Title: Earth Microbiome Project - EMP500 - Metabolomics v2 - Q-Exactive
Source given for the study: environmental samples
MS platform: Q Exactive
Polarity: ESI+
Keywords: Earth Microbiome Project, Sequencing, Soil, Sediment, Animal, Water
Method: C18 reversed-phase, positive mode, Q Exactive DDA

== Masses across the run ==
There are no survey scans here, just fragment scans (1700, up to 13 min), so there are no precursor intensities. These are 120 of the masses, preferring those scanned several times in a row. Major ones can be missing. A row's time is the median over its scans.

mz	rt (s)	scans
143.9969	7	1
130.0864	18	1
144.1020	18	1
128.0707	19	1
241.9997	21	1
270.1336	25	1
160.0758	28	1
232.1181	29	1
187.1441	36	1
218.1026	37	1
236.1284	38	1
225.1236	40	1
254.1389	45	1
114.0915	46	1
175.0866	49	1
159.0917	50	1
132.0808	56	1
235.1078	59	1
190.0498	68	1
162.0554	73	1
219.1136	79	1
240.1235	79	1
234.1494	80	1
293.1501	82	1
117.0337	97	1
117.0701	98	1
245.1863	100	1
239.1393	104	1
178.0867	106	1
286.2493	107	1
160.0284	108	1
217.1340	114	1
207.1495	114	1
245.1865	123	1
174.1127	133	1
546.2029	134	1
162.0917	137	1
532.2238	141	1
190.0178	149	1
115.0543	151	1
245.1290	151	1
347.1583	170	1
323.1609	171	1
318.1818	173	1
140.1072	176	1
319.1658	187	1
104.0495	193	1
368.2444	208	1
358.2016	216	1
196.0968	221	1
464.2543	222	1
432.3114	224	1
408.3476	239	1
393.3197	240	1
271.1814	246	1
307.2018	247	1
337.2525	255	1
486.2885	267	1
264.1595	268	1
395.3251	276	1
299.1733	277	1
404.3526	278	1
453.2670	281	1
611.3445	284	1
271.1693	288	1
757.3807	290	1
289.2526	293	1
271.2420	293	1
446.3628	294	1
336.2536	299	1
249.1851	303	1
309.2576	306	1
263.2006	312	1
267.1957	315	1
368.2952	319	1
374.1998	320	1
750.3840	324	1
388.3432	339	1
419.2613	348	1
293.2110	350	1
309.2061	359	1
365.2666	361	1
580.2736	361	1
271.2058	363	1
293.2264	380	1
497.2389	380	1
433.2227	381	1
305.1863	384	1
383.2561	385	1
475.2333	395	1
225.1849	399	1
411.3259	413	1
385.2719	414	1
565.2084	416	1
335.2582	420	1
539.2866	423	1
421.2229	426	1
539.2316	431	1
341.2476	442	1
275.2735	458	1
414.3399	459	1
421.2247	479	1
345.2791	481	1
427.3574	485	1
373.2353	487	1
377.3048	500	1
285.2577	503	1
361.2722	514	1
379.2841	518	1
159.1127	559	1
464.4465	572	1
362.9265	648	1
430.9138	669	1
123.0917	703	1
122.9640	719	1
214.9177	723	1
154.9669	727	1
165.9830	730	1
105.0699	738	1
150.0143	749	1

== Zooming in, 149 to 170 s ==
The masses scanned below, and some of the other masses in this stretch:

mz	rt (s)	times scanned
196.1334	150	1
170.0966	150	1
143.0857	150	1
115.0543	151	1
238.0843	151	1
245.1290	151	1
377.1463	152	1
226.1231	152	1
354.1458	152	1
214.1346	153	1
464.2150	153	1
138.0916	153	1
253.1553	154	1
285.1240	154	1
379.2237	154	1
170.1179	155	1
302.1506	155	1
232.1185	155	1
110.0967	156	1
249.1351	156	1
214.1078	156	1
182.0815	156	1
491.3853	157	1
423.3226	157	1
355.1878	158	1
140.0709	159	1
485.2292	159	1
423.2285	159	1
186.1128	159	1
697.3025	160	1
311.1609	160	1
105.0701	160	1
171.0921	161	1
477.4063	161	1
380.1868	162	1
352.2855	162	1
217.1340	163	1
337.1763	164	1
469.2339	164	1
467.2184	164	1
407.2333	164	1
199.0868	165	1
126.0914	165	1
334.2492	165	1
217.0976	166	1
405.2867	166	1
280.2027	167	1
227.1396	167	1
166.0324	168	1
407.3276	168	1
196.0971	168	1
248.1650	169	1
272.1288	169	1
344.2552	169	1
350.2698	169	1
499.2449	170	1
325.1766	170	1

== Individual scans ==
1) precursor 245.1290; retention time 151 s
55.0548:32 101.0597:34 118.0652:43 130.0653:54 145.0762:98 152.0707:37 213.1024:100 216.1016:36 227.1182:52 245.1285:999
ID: Tentative composition C14H17N2O2+.
Peaks: 55.0548: C4H7+ (C10H10N2O2 lost) | 101.0597: C5H9O2+ (C9H8N2 lost) | 118.0652: C8H8N+ (C6H9NO2 lost) | 130.0653: C9H8N+ (C5H9NO2 lost) | 145.0762: C9H9N2+ (C5H8O2 lost) | 152.0707: C8H10NO2+ (C6H7N lost) | 213.1024: C13H13N2O+ (CH4O lost) | 216.1016: C13H14NO2+ (CH3N lost) | 227.1182: C14H15N2O+ (H2O lost) | 245.1285: precursor

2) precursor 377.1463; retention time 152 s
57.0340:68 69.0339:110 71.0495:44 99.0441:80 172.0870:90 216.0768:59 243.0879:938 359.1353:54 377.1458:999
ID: Neutral formula C17H20N4O6 ([M+H]+); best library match Riboflavin, SMILES Cc1cc2nc3c(=O)[nH]c(=O)nc-3n(CC(O)C(O)C(O)CO)c2cc1C. Class: Organoheterocyclic compounds / Pteridines and derivatives.
Peaks: 57.0340: C3H5O+ | 69.0339: C4H5O+ | 71.0495: C4H7O+ | 99.0441: C5H7O2+ | 172.0870: C10H10N3+ | 216.0768: C11H10N3O2+ (C6H11NO4 lost) | 243.0879: C12H11N4O2+ from *n1c2nc(=O)[nH]c(=O)c-2nc2cc(C)c(C)cc21 | 359.1353: C17H19N4O5+ (H2O lost) | 377.1458: precursor

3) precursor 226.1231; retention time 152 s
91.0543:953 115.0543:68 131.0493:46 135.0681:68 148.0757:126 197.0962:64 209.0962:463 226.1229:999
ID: Ion formula C15H16NO+; adduct and structure open.
Peaks: 91.0543: C7H7+ (C8H9NO lost) | 115.0543: C9H7+ (C6H9NO lost) | 131.0493: C9H7O+ (C6H9N lost) | 148.0757: C9H10NO+ (C6H6 lost) | 197.0962: C14H13O+ (CH3N lost) | 209.0962: C15H13O+ (NH3 lost) | 226.1229: precursor

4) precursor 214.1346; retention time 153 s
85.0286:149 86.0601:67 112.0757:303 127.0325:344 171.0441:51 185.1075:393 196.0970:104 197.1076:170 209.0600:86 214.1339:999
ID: Mass differences fit NH3 to 197.1076. No formula scored well. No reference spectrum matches.

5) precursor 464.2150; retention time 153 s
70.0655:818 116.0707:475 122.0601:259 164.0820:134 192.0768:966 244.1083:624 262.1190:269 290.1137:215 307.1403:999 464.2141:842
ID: Likely formula C21H29N5O7 ([M+H]+, ion C21H30N5O7+). Likely class: Carboxylic acids and derivatives.
Peaks: 70.0655: C4H8N+ | 116.0707: C5H10NO2+ | 122.0601: C7H8NO+ | 164.0820: C8H10N3O+ | 192.0768: C9H10N3O2+ | 244.1083: C13H14N3O2+ | 262.1190: C13H16N3O3+ | 290.1137: C14H16N3O4+ (C7H14N2O3 lost) | 307.1403: C14H19N4O4+ (C7H11NO3 lost) | 464.2141: precursor

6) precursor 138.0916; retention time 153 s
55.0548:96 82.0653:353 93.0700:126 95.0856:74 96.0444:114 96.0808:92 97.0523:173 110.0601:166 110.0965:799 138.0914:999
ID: Ion formula C8H12NO+; adduct and structure open.
Peaks: 55.0548: C4H7+ (C4H5NO lost) | 82.0653: C5H8N+ (C3H4O lost) | 93.0700: C7H9+ (CH3NO lost) | 95.0856: C7H11+ (HNCO lost) | 96.0444: C5H6NO+ (C3H6 lost) | 96.0808: C6H10N+ (C2H2O lost) | 110.0601: C6H8NO+ (C2H4 lost) | 110.0965: C7H12N+ (CO lost) | 138.0914: precursor

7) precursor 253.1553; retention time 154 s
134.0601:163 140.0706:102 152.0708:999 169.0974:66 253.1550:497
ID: Likely formula C13H20N2O3 ([M+H]+, ion C13H21N2O3+). Likely class: Pyridines and derivatives.
Peaks: 134.0601: C8H8NO+ (C5H13NO2 lost) | 140.0706: C7H10NO2+ (C6H11NO lost) | 152.0708: C8H10NO2+ (C5H11NO lost) | 169.0974: C8H13N2O2+ (C5H8O lost) | 253.1550: precursor

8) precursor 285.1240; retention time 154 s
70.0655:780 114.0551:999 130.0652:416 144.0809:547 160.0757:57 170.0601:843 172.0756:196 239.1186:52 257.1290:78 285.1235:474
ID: Ion formula C16H17N2O3+; adduct and structure open. Likely class: Carboxylic acids and derivatives.
Ranked candidates for C16H18N2O4 [M+H-H2O]+: 13% O=C(O)C1CCCN1C(=O)C(O)Cc1c[nH]c2ccccc12 (in silico) | 87% not listed
Peaks: 70.0655: C4H8N+ | 114.0551: C5H8NO2+ (C11H9NO lost) | 130.0652: C9H8N+ (C7H9NO3 lost) | 144.0809: C10H10N+ (C6H7NO3 lost) | 160.0757: C10H10NO+ (C6H7NO2 lost) | 170.0601: C11H8NO+ (C5H9NO2 lost) | 172.0756: C11H10NO+ (C5H7NO2 lost) | 239.1186: C15H15N2O+ (CH2O2 lost) | 257.1290: C15H17N2O2+ (CO lost) | 285.1235: precursor

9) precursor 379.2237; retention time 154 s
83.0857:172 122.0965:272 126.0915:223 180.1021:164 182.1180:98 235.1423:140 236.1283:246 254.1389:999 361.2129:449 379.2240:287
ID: Mass differences fit H2O to 361.2129. Formula candidates: C20H31N2O5+ 0.78. If right, neutral C20H30N2O5, [M+H]+. If C20H31N2O5+: assigned product ions: 361.2129 C20H29N2O4+, 254.1389 C13H20NO4+, 236.1283 C13H18NO3+, 182.1180 C10H16NO2+, 180.1021 C10H14NO2+, 126.0915 C7H12NO+, 122.0965 C8H12N+, 83.0857 C6H11+. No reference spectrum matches.

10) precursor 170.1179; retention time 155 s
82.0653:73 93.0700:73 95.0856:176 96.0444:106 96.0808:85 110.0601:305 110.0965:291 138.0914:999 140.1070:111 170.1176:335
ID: Ion formula C9H16NO2+; adduct and structure open.
Peaks: 82.0653: C5H8N+ (C4H8O2 lost) | 93.0700: C7H9+ (C2H7NO2 lost) | 95.0856: C7H11+ (C2H5NO2 lost) | 96.0444: C5H6NO+ (C4H10O lost) | 96.0808: C6H10N+ (C3H6O2 lost) | 110.0601: C6H8NO+ (C3H8O lost) | 110.0965: C7H12N+ (C2H4O2 lost) | 138.0914: C8H12NO+ (CH4O lost) | 140.1070: C8H14NO+ (CH2O lost) | 170.1176: precursor

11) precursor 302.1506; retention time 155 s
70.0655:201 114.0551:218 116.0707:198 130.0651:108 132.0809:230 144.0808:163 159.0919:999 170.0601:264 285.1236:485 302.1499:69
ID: C16H19N3O3, [M+H]+: trp-pro or an isomer (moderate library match). NC(Cc1c[nH]c2ccccc12)C(=O)N1CCCC1C(=O)O. Class: Organic acids and derivatives > Carboxylic acids and derivatives.
Peaks: 132.0809: C9H10N+ (C7H10N2O3 lost) | 144.0808: C10H10N+ (C6H10N2O3 lost) | 159.0919: C10H11N2+ (C6H9NO3 lost) | 170.0601: C11H8NO+ (C5H12N2O2 lost) | 285.1236: C16H17N2O3+ (NH3 lost) | 302.1499: precursor

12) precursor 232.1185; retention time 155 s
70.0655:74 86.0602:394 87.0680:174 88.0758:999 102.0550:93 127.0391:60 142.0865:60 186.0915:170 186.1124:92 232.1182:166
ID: Tentative composition C10H18NO5+. Another ion of the same compound would help confirm this.
Peaks: 70.0655: C4H8N+ (C6H10O5 lost) | 86.0602: C4H8NO+ (C6H10O4 lost) | 88.0758: C4H10NO+ (C6H8O4 lost) | 102.0550: C4H8NO2+ (C6H10O3 lost) | 127.0391: C6H7O3+ (C4H11NO2 lost) | 142.0865: C7H12NO2+ (C3H6O3 lost) | 186.1124: C9H16NO3+ (CH2O2 lost) | 232.1182: precursor

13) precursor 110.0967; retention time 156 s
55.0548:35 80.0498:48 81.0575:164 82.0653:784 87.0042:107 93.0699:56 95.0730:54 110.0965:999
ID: Likely formula C7H11N ([M+H]+, ion C7H12N+).
Peaks: 55.0548: C4H7+ (C3H5N lost) | 80.0498: C5H6N+ (C2H6 lost) | 82.0653: C5H8N+ (C2H4 lost) | 93.0699: C7H9+ (NH3 lost) | 110.0965: precursor

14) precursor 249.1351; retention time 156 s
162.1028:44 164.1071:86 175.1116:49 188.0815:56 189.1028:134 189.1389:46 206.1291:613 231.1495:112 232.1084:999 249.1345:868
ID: Formula C12H16N4O2 ([M+H]+), rings plus double bonds: 7. No structure assigned.
Peaks: 162.1028: C9H12N3+ (C3H5NO2 lost) | 164.1071: C10H14NO+ (C2H3N3O lost) | 188.0815: C10H10N3O+ (C2H7NO lost) | 189.1028: C11H13N2O+ (CH4N2O lost) | 206.1291: C11H16N3O+ (HNCO lost) | 232.1084: C12H14N3O2+ (NH3 lost) | 249.1345: precursor

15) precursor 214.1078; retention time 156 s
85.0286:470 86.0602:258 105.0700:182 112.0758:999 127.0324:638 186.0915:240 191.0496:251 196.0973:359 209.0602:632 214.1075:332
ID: Tentative composition C10H16NO4+.
Peaks: 85.0286: C4H5O2+ (C6H11NO2 lost) | 86.0602: C4H8NO+ (C6H8O3 lost) | 105.0700: C8H9+ (C2H7NO4 lost) | 112.0758: C6H10NO+ (C4H6O3 lost) | 196.0973: C10H14NO3+ (H2O lost) | 214.1075: precursor

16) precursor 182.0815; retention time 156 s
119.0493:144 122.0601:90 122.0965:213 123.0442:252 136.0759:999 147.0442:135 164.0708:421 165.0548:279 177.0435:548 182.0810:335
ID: Likely formula C9H11NO3 ([M+H]+, ion C9H12NO3+).
Ranked candidates for C9H11NO3 [M+H]+: 48% Tyrosine, NC(Cc1ccc(O)cc1)C(=O)O | 52% not listed
Peaks: 119.0493: C8H7O+ (CH5NO2 lost) | 122.0601: C7H8NO+ (C2H4O2 lost) | 123.0442: C7H7O2+ (C2H5NO lost) | 136.0759: C8H10NO+ (CH2O2 lost) | 147.0442: C9H7O2+ (H2O + NH3 lost) | 164.0708: C9H10NO2+ (H2O lost) | 165.0548: C9H9O3+ (NH3 lost) | 182.0810: precursor

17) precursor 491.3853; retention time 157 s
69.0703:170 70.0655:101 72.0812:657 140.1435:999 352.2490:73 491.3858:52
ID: Formula candidates: C29H51N2O4+ 0.75. If right, neutral C29H50N2O4, [M+H]+. If C29H51N2O4+: assigned ions: 352.2490 C20H34NO4+, 140.1435 C9H18N+, 72.0812 C4H10N+, 70.0655 C4H8N+, 69.0703 C5H9+. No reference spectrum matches.

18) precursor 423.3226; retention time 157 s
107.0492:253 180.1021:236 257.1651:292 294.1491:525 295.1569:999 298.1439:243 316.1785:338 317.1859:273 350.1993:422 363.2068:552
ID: Low-mass fragments fit 107.0492 C7H7O+. No formula scored well. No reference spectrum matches.

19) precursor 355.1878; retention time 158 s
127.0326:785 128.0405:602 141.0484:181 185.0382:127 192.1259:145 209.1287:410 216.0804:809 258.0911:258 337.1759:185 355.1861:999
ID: Tentative composition C20H28NaO4+. This spectrum alone may not be enough to confirm it. Much of the strong signal is not assigned to this ion.

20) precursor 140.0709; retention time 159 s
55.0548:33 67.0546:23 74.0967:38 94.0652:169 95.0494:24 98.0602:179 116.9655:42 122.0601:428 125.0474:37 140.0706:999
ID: Ion formula C7H10NO2+; adduct and structure open.
Peaks: 55.0548: C4H7+ (C3H3NO2 lost) | 67.0546: C5H7+ (C2H3NO2 lost) | 94.0652: C6H8N+ (CH2O2 lost) | 95.0494: C6H7O+ (CH3NO lost) | 98.0602: C5H8NO+ (C2H2O lost) | 122.0601: C7H8NO+ (H2O lost) | 140.0706: precursor

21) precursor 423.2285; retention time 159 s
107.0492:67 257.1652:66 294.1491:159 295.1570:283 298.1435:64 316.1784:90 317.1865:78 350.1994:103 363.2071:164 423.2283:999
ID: Likely formula C25H30N2O4 ([M+H]+, ion C25H31N2O4+).
Peaks: 107.0492: C7H7O+ | 257.1652: C16H21N2O+ (C9H10O3 lost) | 294.1491: C19H20NO2+ (C6H11NO2 lost) | 295.1570: C19H21NO2+• | 298.1435: C18H20NO3+ (C7H11NO lost) | 316.1784: C18H24N2O3+• | 317.1865: C18H25N2O3+ (C7H6O lost) | 350.1994: C22H26N2O2+• | 363.2071: C23H27N2O2+ (C2H4O2 lost) | 423.2283: precursor

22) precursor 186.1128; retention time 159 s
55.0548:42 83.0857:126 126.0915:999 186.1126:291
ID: Ion formula C9H16NO3+; adduct and structure open.
Peaks: 55.0548: C4H7+ (C5H9NO3 lost) | 83.0857: C6H11+ (C3H5NO3 lost) | 126.0915: C7H12NO+ (C2H4O2 lost) | 186.1126: precursor

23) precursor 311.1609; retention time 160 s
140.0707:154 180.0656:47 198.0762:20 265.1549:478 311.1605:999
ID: Tentative composition C15H23N2O5+. This spectrum alone may not be enough to confirm it.
Peaks: 140.0707: C7H10NO2+ (C8H13NO3 lost) | 180.0656: C9H10NO3+ (C6H13NO2 lost) | 198.0762: C9H12NO4+ (C6H11NO lost) | 265.1549: C14H21N2O3+ (CH2O2 lost) | 311.1605: precursor

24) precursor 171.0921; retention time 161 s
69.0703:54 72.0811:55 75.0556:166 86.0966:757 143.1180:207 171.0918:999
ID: Ion formula C11H11N2+; adduct and structure open. May be an in-source fragment. Much of the strong signal is not assigned to this ion.

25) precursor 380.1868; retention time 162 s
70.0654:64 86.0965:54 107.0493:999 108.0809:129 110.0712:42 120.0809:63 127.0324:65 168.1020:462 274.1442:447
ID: Ion formula C23H26NO4+; adduct and structure open.
Peaks: 70.0654: C4H8N+ | 86.0965: C5H12N+ | 107.0493: C7H7O+ | 108.0809: C7H10N+ | 120.0809: C8H10N+ | 168.1020: C9H14NO2+ | 274.1442: C16H20NO3+ (C7H6O lost)

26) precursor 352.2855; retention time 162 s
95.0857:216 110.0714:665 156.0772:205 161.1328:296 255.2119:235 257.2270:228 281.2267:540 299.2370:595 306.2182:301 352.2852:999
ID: Tentative composition C21H38NO3+.
Ranked candidates for C21H34O3 [M+NH4]+: 7% CC(=O)C1(O)CCC2C3CCC4CC(O)CCC4(C)C3CCC21C | 3% 5alpha-pregnan-3alpha,11beta-diol-20-one, CC(=O)C1CCC2C3CCC4CC(O)CCC4(C)C3C(O)CC12C | 90% not listed
Peaks: 95.0857: C7H11+ | 161.1328: C12H17+ (C9H21NO3 lost) | 257.2270: C19H29+ | 281.2267: C21H29+ | 299.2370: C21H31O+ (2 H2O + NH3 lost) | 306.2182: C19H30O3+• | 352.2852: precursor

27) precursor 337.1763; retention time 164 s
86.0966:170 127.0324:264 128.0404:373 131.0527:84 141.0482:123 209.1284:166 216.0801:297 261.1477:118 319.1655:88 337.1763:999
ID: Tentative composition C17H25N2O5+. This spectrum alone may not be enough to confirm it.
Peaks: 86.0966: C5H12N+ | 209.1284: C11H17N2O2+ (C6H8O3 lost) | 261.1477: C16H21O3+ (CH4N2O2 lost) | 319.1655: C17H23N2O4+ (H2O lost) | 337.1763: precursor

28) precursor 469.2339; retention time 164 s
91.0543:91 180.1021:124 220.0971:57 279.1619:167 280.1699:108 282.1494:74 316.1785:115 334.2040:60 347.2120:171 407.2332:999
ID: Formula candidates: C26H33N2O6+ 0.73. If right, neutral C26H32N2O6, [M+H]+. If C26H33N2O6+: peaks explained: 407.2332 C25H31N2O3+, 347.2120 C23H27N2O+, 282.1494 C18H20NO2+, 280.1699 C19H22NO+, 220.0971 C12H14NO3+, 180.1021 C10H14NO2+, 91.0543 C7H7+. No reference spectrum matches.

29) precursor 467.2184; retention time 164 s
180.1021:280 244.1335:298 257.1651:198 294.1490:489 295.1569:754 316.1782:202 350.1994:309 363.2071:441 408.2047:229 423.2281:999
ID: Tentative composition C26H31N2O6+.
Peaks: 180.1021: C10H14NO2+ | 244.1335: C15H18NO2+ | 257.1651: C16H21N2O+ | 294.1490: C19H20NO2+ (C7H11NO4 lost) | 295.1569: C19H21NO2+• | 316.1782: C18H24N2O3+• | 350.1994: C22H26N2O2+• | 363.2071: C23H27N2O2+ (C3H4O4 lost) | 408.2047: C24H28N2O4+• | 423.2281: C25H31N2O4+ (CO2 lost)

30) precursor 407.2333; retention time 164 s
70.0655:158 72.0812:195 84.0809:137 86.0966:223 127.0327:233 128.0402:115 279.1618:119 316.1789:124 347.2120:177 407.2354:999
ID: Mass differences fit C2H4O2 to 347.2120. Low-mass fragments fit 86.0966 C5H12N+, 84.0809 C5H10N+, 72.0812 C4H10N+, 70.0655 C4H8N+. Possible markers: 86.0966 (leucine or isoleucine immonium), 84.0809 (lysine or pipecolate immonium), 70.0655 (proline immonium). No formula scored well. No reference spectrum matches.

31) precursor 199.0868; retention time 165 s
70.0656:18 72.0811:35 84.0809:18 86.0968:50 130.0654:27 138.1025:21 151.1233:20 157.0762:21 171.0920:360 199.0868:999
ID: Ion formula C12H11N2O+; adduct and structure open.
Peaks: 130.0654: C9H8N+ (C3H3NO lost) | 157.0762: C10H9N2+ (C2H2O lost) | 171.0920: C11H11N2+ (CO lost) | 199.0868: precursor

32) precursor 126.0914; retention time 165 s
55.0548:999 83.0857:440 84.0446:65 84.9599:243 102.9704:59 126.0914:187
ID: Ion formula C7H12NO+; adduct and structure open. Likely class: Organonitrogen compounds.
Peaks: 55.0548: C4H7+ (C3H5NO lost) | 83.0857: C6H11+ (HNCO lost) | 84.0446: C4H6NO+ (C3H6 lost) | 126.0914: precursor

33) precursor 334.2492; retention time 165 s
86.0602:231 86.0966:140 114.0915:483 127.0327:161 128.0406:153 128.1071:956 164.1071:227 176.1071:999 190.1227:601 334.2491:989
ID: Formula candidates: C19H32N3O2+ 0.50. If right, neutral C19H31N3O2, [M+H]+. If C19H32N3O2+: fragments: 190.1227 C12H16NO+, 176.1071 C11H14NO+, 164.1071 C10H14NO+, 128.1071 C7H14NO+, 114.0915 C6H12NO+, 86.0966 C5H12N+, 86.0602 C4H8NO+. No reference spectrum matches.

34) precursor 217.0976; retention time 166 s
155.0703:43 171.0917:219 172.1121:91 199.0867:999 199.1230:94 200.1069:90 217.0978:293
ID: Likely formula C12H12N2O2 ([M+H]+, ion C12H13N2O2+).
Peaks: 171.0917: C11H11N2+ (CH2O2 lost) | 199.0867: C12H11N2O+ (H2O lost) | 217.0978: precursor

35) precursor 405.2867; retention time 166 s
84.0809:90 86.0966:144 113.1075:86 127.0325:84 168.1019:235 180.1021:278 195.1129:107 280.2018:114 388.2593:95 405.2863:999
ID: Tentative composition C22H37N4O3+.
Peaks: 84.0809: C5H10N+ | 86.0966: C5H12N+ | 113.1075: C6H13N2+ | 168.1019: C9H14NO2+ | 180.1021: C10H14NO2+ | 195.1129: C10H15N2O2+ | 280.2018: C15H26N3O2+ (C7H11NO lost) | 388.2593: C22H34N3O3+ (NH3 lost) | 405.2863: precursor

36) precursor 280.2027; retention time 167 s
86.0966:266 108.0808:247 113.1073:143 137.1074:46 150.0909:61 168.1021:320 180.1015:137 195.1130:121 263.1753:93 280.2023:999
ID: Mass differences fit NH3 to 263.1753. Formula candidates: C15H26N3O2+ 0.89. If C15H26N3O2+: peaks explained: 263.1753 C15H23N2O2+, 195.1130 C10H15N2O2+, 180.1015 C10H14NO2+, 168.1021 C9H14NO2+, 150.0909 C9H12NO+, 137.1074 C8H13N2+, 113.1073 C6H13N2+, 108.0808 C7H10N+, 86.0966 C5H12N+. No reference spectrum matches.

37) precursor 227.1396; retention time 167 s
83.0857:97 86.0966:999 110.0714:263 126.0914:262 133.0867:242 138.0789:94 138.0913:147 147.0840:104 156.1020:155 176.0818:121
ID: Ion formula C11H19N2O3+; adduct and structure open. This scan alone may not settle the call.
Peaks: 83.0857: C6H11+ (C5H8N2O3 lost) | 86.0966: C5H12N+ (C6H7NO3 lost) | 126.0914: C7H12NO+ (C4H7NO2 lost) | 138.0913: C8H12NO+ (C3H7NO2 lost) | 156.1020: C8H14NO2+ (C3H5NO lost)

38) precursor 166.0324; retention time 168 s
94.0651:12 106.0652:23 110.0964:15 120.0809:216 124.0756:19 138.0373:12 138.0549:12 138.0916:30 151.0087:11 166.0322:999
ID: Low-mass fragments fit 106.0652 C7H8N+, 94.0651 C6H8N+. No formula scored well. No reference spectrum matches.

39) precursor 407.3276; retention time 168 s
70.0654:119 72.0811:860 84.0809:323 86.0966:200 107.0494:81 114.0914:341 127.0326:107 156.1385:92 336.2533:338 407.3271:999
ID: Tentative composition C24H43N2O3+.
Peaks: 70.0654: C4H8N+ | 72.0811: C4H10N+ | 84.0809: C5H10N+ | 86.0966: C5H12N+ | 107.0494: C7H7O+ | 114.0914: C6H12NO+ | 156.1385: C9H18NO+ | 336.2533: C20H34NO3+ (C4H9N lost) | 407.3271: precursor

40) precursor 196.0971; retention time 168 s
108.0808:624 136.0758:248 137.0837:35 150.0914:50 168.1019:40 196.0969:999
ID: Likely formula C10H13NO3 ([M+H]+, ion C10H14NO3+).
Ranked candidates for C10H13NO3 [M+H]+: 47% 3-(5-formyl-2,4-dimethyl-1H-pyrrol-3-yl)propanoic acid, Cc1[nH]c(C=O)c(C)c1CCC(=O)O | 4% 3-(2-formyl-4,5-dimethyl-1H-pyrrol-3-yl)propanoic acid, Cc1[nH]c(C=O)c(CCC(=O)O)c1C | 3% 3-(4-ethyl-5-formyl-1H-pyrrol-3-yl)propanoic acid, CCc1c(CCC(=O)O)c[nH]c1C=O | 3% 3-(3-formyl-2,4-dimethylpyrrol-1-yl)propanoic acid, Cc1cn(CCC(=O)O)c(C)c1C=O | 43% not listed
Peaks: 108.0808: C7H10N+ (C3H4O3 lost) | 136.0758: C8H10NO+ (C2H4O2 lost) | 150.0914: C9H12NO+ (CH2O2 lost) | 168.1019: C9H14NO2+ (CO lost) | 196.0969: precursor

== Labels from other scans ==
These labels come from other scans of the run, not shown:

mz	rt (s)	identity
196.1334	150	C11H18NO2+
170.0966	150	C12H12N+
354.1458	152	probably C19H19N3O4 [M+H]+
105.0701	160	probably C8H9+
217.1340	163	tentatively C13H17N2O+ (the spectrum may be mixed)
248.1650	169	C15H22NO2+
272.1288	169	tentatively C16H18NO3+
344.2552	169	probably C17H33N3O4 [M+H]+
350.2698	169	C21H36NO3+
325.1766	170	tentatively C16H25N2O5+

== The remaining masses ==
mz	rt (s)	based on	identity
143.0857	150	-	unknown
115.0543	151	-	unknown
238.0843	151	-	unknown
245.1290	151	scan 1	tentatively C14H17N2O2+
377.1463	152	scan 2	putatively Riboflavin, C17H20N4O6 [M+H]+
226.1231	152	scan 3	C15H16NO+
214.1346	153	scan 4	unknown
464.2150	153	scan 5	probably C21H29N5O7 [M+H]+
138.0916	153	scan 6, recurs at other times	C8H12NO+ (perhaps background, or a peak's tail)
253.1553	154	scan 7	probably C13H20N2O3 [M+H]+
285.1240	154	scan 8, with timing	probably [M+H-NH3]+ of the molecule that gives 302.1506 (tentatively trp-pro or an isomer)
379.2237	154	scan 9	unknown
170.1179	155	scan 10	C9H16NO2+
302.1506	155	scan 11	tentatively trp-pro or an isomer, C16H19N3O3 [M+H]+
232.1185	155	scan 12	tentatively C10H18NO5+
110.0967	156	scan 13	probably C7H11N [M+H]+
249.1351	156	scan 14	probably C12H16N4O2 [M+H]+
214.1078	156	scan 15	tentatively C10H16NO4+
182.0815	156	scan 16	probably C9H11NO3 [M+H]+
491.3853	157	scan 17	unknown
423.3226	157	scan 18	unknown
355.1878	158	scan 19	tentatively C20H28NaO4+ (the spectrum may be mixed)
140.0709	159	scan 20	C7H10NO2+
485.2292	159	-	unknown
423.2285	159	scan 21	probably C25H30N2O4 [M+H]+
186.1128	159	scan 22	C9H16NO3+
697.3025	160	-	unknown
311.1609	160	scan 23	tentatively C15H23N2O5+
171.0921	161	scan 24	probably C11H11N2+ (the spectrum may be mixed)
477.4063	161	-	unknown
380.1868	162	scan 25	C23H26NO4+
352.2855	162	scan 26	tentatively C21H38NO3+
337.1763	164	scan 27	tentatively C17H25N2O5+
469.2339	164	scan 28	unknown
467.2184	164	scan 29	tentatively C26H31N2O6+
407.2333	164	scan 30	unknown
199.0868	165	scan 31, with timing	probably [M+H-H2O]+ of the molecule that gives 217.0976 (C12H12N2O2)
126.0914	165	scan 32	C7H12NO+
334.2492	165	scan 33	unknown
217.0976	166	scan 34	probably C12H12N2O2 [M+H]+
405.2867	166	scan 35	tentatively C22H37N4O3+
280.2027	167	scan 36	unknown
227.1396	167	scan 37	probably C11H19N2O3+
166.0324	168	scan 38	unknown
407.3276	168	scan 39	tentatively C24H43N2O3+
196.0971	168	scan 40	probably C10H13NO3 [M+H]+
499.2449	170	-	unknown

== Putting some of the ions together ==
- At 155 s, 2 masses probably come from one molecule, tentatively trp-pro or an isomer (C16H19N3O3): 302.1506 [M+H]+ and 285.1240 [M+H-NH3]+.
- At 166 s, 2 masses probably come from one molecule, C12H12N2O2: 217.0976 [M+H]+ and 199.0868 [M+H-H2O]+.